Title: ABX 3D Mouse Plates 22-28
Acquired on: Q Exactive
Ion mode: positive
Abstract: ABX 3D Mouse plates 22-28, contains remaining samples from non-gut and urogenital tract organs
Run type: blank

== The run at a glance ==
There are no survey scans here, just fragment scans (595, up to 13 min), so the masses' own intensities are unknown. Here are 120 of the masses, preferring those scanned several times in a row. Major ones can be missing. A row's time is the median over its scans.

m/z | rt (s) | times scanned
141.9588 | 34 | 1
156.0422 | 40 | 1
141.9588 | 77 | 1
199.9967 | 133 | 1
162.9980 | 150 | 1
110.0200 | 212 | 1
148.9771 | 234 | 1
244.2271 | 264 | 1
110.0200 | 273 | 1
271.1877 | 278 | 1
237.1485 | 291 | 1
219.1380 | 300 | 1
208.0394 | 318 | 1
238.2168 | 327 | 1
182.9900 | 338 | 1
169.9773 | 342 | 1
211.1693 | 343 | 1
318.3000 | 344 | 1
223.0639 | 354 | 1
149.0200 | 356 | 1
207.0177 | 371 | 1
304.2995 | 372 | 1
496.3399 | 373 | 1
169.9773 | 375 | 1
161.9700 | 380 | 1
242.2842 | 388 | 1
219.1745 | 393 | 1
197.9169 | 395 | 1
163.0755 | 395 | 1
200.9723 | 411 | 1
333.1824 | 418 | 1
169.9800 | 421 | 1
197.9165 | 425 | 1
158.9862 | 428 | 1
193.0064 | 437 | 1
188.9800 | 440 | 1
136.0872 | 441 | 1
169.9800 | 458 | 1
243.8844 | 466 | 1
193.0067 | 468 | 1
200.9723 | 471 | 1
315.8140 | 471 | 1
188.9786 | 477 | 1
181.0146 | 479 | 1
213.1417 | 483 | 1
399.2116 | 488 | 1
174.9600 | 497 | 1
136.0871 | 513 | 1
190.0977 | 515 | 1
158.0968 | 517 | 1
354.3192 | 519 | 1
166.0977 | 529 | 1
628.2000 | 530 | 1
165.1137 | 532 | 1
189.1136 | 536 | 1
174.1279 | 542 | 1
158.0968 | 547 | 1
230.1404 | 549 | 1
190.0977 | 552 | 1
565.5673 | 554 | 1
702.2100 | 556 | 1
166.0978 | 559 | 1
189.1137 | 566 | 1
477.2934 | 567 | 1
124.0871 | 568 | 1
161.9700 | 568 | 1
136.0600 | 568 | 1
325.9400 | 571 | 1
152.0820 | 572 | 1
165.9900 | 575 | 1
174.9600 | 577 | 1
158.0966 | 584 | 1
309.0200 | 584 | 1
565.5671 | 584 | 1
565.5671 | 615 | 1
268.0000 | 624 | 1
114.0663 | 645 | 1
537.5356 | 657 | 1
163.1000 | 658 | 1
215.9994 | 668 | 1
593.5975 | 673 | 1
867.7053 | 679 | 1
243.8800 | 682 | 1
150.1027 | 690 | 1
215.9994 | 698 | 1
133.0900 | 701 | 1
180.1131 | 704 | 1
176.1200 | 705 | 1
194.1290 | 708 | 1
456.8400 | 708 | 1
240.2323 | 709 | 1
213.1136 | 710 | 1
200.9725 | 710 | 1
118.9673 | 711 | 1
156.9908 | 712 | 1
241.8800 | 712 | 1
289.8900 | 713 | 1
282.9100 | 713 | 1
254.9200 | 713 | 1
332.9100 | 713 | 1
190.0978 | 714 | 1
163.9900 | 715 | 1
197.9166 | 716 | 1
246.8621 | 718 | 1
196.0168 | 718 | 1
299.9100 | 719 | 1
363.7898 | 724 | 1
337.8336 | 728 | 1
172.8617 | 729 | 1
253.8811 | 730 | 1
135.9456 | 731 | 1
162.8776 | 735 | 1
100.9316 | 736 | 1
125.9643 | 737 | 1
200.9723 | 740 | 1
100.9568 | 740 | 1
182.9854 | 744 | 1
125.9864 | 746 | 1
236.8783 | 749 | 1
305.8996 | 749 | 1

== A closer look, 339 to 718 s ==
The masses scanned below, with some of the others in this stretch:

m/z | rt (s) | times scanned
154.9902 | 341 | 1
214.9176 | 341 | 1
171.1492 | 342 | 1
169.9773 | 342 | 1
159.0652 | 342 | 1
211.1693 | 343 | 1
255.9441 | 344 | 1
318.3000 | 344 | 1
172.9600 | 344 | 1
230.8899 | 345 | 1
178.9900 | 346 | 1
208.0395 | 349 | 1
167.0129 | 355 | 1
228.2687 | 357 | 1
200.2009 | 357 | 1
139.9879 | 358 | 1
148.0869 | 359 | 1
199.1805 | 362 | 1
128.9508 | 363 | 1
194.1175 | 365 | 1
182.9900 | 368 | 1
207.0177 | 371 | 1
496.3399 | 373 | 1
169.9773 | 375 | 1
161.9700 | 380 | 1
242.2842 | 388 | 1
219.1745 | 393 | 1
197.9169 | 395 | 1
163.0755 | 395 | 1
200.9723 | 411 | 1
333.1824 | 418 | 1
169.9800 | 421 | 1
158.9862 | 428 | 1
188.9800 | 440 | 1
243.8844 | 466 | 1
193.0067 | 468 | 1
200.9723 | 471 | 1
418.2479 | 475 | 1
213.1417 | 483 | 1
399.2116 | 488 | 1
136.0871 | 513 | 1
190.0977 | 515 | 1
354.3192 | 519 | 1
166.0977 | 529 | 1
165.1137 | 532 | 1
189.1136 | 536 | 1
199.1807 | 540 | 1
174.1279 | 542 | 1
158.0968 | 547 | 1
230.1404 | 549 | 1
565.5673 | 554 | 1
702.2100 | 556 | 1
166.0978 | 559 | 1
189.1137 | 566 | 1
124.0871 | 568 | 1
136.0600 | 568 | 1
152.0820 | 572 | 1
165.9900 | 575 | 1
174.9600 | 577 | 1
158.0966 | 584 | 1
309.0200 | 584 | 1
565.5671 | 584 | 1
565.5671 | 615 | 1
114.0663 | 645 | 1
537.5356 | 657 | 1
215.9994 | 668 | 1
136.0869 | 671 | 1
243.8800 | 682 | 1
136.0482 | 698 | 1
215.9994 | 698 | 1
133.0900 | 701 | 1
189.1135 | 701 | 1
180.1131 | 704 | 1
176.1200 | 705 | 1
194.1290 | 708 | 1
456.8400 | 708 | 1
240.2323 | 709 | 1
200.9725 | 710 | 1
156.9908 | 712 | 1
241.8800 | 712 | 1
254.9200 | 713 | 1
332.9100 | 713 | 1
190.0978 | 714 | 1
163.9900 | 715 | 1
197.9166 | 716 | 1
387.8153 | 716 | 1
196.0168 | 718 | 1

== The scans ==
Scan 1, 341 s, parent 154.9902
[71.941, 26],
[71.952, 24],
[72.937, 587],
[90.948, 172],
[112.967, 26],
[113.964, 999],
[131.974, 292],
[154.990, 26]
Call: Reads as inorganic or metal-containing ion.

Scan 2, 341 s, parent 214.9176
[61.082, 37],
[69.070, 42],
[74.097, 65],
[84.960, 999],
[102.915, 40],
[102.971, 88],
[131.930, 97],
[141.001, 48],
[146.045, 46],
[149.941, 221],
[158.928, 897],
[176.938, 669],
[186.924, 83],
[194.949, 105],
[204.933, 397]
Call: Reads as inorganic or metal-containing ion.

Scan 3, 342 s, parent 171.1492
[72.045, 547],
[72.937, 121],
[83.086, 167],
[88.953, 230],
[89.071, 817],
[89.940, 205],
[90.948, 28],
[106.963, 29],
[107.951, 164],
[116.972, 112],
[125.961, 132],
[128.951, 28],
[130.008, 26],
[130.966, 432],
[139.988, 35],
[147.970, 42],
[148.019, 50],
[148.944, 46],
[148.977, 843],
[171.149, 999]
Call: Tentative composition C9H19N2O+.

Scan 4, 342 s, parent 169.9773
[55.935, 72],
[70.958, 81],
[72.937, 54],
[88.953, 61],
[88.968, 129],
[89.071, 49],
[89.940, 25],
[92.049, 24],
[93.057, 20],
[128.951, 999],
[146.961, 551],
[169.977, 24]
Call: Reads as inorganic or metal-containing ion.

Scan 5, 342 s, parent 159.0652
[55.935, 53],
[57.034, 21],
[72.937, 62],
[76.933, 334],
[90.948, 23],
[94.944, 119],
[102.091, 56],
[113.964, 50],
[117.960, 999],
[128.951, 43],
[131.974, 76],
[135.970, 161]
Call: Reads as inorganic or metal-containing ion.

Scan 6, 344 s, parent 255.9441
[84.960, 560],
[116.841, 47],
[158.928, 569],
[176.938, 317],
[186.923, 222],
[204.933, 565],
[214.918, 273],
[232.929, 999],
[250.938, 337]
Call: Reads as inorganic or metal-containing ion.

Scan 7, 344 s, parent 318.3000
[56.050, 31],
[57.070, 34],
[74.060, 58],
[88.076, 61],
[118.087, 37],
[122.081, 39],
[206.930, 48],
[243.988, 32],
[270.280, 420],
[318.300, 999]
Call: [M+H]+ of C18H39NO3; a weak lead is N,N-bis(2-hydroxyethyl)tetradecan-1-amine oxide, CCCCCCCCCCCCCC[N+]([O-])(CCO)CCO or something close to it.
Peak assignments:
  318.300 = C18H40NO3+ precursor
  270.280 = C17H36NO+ loss of CH4O2
  122.081 = C4H12NO3+
  118.087 = C5H12NO2+
  88.076 = C4H10NO+
  74.060 = C3H8NO+
  57.070 = C4H9+
  56.050 = C3H6N+

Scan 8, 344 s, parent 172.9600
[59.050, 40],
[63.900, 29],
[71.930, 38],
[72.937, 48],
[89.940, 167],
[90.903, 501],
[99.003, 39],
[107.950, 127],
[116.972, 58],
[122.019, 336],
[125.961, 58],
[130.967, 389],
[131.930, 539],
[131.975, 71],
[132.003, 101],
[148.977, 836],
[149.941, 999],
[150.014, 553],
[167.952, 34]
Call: Reads as inorganic or metal-containing ion.

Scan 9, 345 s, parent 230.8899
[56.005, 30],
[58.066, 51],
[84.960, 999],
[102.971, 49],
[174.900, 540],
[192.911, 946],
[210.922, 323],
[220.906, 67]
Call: Reads as inorganic or metal-containing ion.

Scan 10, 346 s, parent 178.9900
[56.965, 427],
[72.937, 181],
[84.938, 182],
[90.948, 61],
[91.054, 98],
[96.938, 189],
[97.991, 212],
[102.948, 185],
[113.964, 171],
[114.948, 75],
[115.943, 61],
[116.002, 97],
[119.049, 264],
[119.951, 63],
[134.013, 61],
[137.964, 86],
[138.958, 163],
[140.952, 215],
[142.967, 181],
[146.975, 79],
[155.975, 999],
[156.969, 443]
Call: Reads as inorganic or metal-containing ion.

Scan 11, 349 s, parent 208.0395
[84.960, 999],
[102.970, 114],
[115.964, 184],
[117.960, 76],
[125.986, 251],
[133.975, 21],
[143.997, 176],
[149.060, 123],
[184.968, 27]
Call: Reads as calcium adduct ion (CaC7H10N3O2+).

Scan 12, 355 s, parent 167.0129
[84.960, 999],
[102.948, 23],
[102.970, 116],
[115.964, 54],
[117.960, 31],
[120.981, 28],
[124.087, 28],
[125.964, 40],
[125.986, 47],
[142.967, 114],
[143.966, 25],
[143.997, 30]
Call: Reads as inorganic or metal-containing ion.

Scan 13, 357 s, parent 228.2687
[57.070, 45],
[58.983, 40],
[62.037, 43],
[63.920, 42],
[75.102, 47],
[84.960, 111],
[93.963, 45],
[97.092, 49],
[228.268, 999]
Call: Tentative composition C15H34N+.

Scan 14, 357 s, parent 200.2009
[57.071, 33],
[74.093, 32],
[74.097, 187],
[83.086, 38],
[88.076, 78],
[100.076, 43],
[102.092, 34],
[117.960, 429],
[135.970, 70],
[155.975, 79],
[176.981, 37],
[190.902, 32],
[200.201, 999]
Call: C12H26NO+; most likely C12H25NO as [M+H]+. No structure assigned.

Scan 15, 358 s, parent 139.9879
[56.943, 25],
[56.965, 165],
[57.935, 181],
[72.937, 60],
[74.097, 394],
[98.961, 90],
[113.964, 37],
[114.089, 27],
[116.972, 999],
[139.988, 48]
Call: Reads as inorganic or metal-containing ion. A better scan would help confirm this.

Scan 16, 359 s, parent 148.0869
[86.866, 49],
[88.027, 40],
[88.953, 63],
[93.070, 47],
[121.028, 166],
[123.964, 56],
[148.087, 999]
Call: Tentative composition C8H10N3+. A better scan would help confirm this.

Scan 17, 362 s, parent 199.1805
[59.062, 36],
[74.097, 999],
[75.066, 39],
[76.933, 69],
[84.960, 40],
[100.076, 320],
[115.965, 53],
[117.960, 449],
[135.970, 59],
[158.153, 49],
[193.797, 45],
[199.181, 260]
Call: C11H23N2O+; most likely C11H22N2O as [M+H]+. No structure assigned. Class: Organic carbonic acids and derivatives.
Peak assignments:
  199.181 = C11H23N2O+ precursor
  158.153 = C9H20NO+ loss of C2H3N
  100.076 = C5H10NO+ loss of C6H13N
  74.097 = C4H12N+
Chance of each structure for C11H22N2O [M+H]+:
  3-cyclohexyl-1,1-diethylurea, CCN(CC)C(=O)NC1CCCCC1, p=0.49
  none of these, p=0.51

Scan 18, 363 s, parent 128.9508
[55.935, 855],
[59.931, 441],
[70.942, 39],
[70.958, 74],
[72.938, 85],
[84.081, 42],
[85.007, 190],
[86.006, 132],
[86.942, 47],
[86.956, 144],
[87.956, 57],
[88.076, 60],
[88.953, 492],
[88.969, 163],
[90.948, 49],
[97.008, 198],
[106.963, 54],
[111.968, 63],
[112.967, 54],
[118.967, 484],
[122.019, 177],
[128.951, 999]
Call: Reads as inorganic or metal-containing ion.

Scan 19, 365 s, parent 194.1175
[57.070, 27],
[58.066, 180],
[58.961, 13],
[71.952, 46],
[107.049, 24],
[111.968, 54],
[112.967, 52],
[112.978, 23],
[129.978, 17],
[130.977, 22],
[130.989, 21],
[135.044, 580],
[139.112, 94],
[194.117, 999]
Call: C11H16NO2+; most likely C11H16NO2 as [M]+. No structure assigned.
Peak assignments:
  194.117 = C11H16NO2+ precursor
  139.112 = C9H15O+ loss of C2HNO
  135.044 = C8H7O2+ loss of C3H9N
  107.049 = C7H7O+ loss of C4H9NO
  58.066 = C3H8N+
  57.070 = C4H9+
Chance of each structure for C11H16NO2 [M]+:
  (4-carboxyphenyl)methyl-trimethylazanium, C[N+](C)(C)Cc1ccc(C(=O)O)cc1, p=0.48
  (3-carboxyphenyl)methyl-trimethylazanium, C[N+](C)(C)Cc1cccc(C(=O)O)c1, p=0.03
  none of these, p=0.49

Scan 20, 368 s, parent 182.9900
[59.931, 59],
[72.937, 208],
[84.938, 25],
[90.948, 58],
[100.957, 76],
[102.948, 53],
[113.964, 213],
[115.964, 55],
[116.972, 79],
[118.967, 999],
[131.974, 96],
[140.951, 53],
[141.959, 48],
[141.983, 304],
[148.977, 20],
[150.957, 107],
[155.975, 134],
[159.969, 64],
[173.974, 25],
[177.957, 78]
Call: Reads as inorganic or metal-containing ion.

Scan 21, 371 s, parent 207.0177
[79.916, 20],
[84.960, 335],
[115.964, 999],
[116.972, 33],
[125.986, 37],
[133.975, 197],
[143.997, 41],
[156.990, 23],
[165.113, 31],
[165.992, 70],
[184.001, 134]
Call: Reads as inorganic or metal-containing ion.

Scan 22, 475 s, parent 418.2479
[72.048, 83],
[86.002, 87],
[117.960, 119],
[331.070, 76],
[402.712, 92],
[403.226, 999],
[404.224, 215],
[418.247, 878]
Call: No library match. Formula candidates: C26H32N3O2+ 0.16.

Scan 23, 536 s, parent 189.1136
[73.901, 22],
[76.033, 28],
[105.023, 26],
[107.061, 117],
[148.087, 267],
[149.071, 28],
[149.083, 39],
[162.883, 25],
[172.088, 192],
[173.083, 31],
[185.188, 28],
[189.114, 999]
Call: Ion formula C10H13N4+; adduct and structure open.
Peak assignments:
  189.114 = C10H13N4+ precursor
  173.083 = C9H9N4+ loss of CH4
  172.088 = C10H10N3+ loss of NH3
  149.083 = C7H9N4+ loss of C3H4
  148.087 = C8H10N3+ loss of C2H3N
  107.061 = C6H7N2+ loss of C4H6N2

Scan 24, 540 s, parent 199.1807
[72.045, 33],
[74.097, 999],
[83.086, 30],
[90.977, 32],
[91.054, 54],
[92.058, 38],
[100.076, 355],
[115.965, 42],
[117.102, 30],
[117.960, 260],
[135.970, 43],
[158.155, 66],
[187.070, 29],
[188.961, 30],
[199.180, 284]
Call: C11H23N2O+; most likely C11H22N2O as [M+H]+. No structure assigned.
Peak assignments:
  199.180 = C11H23N2O+ precursor
  158.155 = C9H20NO+ loss of C2H3N
  100.076 = C5H10NO+ loss of C6H13N
  91.054 = C7H7+
  74.097 = C4H12N+
Chance of each structure for C11H22N2O [M+H]+:
  3-cyclohexyl-1,1-diethylurea, CCN(CC)C(=O)NC1CCCCC1, p=0.38
  none of these, p=0.62

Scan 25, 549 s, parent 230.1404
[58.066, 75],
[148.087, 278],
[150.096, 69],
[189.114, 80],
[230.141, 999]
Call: C12H16N5+; most likely C12H15N5 as [M+H]+. No structure assigned. A better scan would help confirm this.
Peak assignments:
  230.141 = C12H16N5+ precursor
  189.114 = C10H13N4+ loss of C2H3N
  148.087 = C8H10N3+ loss of C4H6N2
  58.066 = C3H8N+
Chance of each structure for C12H15N5 [M+H]+:
  Cc1cc(Nc2nc(C)cc(C)n2)nc(C)n1 (in silico), p=0.05
  Cc1cc(C)nc(Nc2nc(C)cc(C)n2)n1, p=0.04
  Cc1cc(Nc2cc(C)nc(C)n2)nc(C)n1, p=0.03
  none of these, p=0.88

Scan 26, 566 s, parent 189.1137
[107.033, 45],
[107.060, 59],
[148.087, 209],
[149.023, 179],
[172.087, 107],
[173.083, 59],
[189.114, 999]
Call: Ion formula C10H13N4+; adduct and structure open.
Peak assignments:
  189.114 = C10H13N4+ precursor
  173.083 = C9H9N4+ loss of CH4
  172.087 = C10H10N3+ loss of NH3
  148.087 = C8H10N3+ loss of C2H3N
  107.060 = C6H7N2+ loss of C4H6N2

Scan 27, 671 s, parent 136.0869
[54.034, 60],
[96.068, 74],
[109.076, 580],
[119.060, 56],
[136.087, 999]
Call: C7H10N3+; most likely C7H9N3 as [M+H]+. No structure assigned.
Peak assignments:
  136.087 = C7H10N3+ precursor
  119.060 = C7H7N2+ loss of NH3
  109.076 = C6H9N2+ loss of HCN
  54.034 = C3H4N+ loss of C4H6N2
Chance of each structure for C7H9N3 [M+H]+:
  6,7-dihydro-5H-cyclopenta[d]pyrimidin-4-amine, Nc1ncnc2c1CCC2, p=0.22
  none of these, p=0.78

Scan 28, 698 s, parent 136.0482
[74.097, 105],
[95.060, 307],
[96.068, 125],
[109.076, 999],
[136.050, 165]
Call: Tentative composition C4H7N3NaO+. This ion alone may not settle the call.

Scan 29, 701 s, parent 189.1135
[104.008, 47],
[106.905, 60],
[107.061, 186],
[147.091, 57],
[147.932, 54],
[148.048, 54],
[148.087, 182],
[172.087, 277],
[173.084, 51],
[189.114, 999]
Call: Ion formula C10H13N4+; adduct and structure open. Possibly formed in the source.
Peak assignments:
  189.114 = C10H13N4+ precursor
  172.087 = C10H10N3+ loss of NH3
  148.087 = C8H10N3+ loss of C2H3N
  147.091 = C9H11N2+ loss of CH2N2
  107.061 = C6H7N2+ loss of C4H6N2

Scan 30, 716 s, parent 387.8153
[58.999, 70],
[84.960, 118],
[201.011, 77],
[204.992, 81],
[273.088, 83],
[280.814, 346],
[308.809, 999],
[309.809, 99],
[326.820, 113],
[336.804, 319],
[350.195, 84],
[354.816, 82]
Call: Reads as inorganic or metal-containing ion.

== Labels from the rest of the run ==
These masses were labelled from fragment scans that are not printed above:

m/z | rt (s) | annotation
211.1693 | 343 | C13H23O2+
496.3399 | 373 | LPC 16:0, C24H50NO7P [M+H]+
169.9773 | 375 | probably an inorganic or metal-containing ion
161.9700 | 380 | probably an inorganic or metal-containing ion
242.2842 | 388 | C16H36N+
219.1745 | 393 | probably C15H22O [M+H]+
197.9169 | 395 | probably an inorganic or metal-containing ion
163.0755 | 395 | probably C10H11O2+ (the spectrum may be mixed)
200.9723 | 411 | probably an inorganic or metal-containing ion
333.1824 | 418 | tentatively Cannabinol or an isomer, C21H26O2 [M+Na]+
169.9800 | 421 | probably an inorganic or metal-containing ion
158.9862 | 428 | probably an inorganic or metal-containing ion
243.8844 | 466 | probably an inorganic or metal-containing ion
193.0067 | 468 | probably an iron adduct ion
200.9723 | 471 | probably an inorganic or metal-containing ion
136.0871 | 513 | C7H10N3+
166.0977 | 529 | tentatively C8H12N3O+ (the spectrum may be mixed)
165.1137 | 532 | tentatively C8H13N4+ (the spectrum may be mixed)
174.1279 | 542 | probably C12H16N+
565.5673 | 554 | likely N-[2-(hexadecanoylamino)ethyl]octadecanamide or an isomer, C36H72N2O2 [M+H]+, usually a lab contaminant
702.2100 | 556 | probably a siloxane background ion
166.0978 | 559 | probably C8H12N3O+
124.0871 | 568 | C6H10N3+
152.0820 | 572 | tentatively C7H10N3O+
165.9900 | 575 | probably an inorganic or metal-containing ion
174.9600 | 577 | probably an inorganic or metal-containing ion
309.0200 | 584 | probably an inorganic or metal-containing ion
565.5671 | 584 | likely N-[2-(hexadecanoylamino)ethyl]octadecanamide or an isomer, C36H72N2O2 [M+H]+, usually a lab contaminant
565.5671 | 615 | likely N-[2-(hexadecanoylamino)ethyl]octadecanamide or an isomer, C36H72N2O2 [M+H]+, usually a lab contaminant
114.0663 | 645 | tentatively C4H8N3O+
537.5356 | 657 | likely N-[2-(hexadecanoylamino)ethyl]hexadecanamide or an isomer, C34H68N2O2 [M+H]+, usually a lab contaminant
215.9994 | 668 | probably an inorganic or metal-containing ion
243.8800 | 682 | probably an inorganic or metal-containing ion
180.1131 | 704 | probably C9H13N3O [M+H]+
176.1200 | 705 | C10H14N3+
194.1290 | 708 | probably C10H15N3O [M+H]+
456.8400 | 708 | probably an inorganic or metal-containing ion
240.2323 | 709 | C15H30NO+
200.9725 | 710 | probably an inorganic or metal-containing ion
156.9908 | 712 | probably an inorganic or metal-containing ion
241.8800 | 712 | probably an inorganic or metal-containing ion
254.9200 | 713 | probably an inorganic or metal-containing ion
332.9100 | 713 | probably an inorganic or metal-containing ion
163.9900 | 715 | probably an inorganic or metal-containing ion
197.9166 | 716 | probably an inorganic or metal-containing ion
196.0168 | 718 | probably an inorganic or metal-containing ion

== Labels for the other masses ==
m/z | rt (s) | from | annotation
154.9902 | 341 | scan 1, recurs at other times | probably an inorganic or metal-containing ion (perhaps background, or a peak's tail)
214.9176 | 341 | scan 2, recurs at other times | probably an inorganic or metal-containing ion (perhaps background, or a peak's tail)
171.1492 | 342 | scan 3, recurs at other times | tentatively C9H19N2O+ (perhaps background, or a peak's tail)
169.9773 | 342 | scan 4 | probably an inorganic or metal-containing ion
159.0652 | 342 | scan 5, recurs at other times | probably an inorganic or metal-containing ion (perhaps background, or a peak's tail)
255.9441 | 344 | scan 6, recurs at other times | probably an inorganic or metal-containing ion (perhaps background, or a peak's tail)
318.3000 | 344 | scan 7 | tentatively N,N-bis(2-hydroxyethyl)tetradecan-1-amine oxide or an isomer, C18H39NO3 [M+H]+, usually a lab contaminant
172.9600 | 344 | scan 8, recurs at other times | probably an inorganic or metal-containing ion (perhaps background, or a peak's tail)
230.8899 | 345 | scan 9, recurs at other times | probably an inorganic or metal-containing ion (perhaps background, or a peak's tail)
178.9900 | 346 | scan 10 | probably an inorganic or metal-containing ion
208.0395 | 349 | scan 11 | probably a calcium adduct ion
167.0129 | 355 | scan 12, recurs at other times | probably an inorganic or metal-containing ion (perhaps background, or a peak's tail)
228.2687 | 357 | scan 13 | tentatively C15H34N+
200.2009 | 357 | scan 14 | probably C12H25NO [M+H]+
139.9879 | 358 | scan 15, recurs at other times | probably an inorganic or metal-containing ion (perhaps background, or a peak's tail)
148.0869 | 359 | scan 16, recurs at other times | tentatively C8H10N3+ (perhaps background, or a peak's tail)
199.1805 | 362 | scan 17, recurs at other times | probably C11H22N2O [M+H]+ (perhaps background, or a peak's tail)
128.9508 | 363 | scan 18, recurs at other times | probably an inorganic or metal-containing ion (perhaps background, or a peak's tail)
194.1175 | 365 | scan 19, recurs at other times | probably C11H16NO2 [M]+ (perhaps background, or a peak's tail)
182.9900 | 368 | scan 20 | probably an inorganic or metal-containing ion
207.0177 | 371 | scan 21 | probably an inorganic or metal-containing ion
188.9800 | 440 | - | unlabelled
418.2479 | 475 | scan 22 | unlabelled
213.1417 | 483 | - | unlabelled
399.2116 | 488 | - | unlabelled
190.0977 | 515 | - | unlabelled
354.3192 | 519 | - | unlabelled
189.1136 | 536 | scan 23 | C10H13N4+
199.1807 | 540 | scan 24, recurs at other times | probably C11H22N2O [M+H]+ (perhaps background, or a peak's tail)
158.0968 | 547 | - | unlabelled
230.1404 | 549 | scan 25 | probably C12H15N5 [M+H]+
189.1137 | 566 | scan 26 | C10H13N4+
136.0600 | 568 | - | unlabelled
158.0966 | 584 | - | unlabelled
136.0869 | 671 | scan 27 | probably C7H9N3 [M+H]+
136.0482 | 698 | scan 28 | tentatively C4H7N3NaO+
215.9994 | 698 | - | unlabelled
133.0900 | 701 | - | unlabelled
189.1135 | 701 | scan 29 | C10H13N4+
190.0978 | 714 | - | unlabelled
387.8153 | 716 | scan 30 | probably an inorganic or metal-containing ion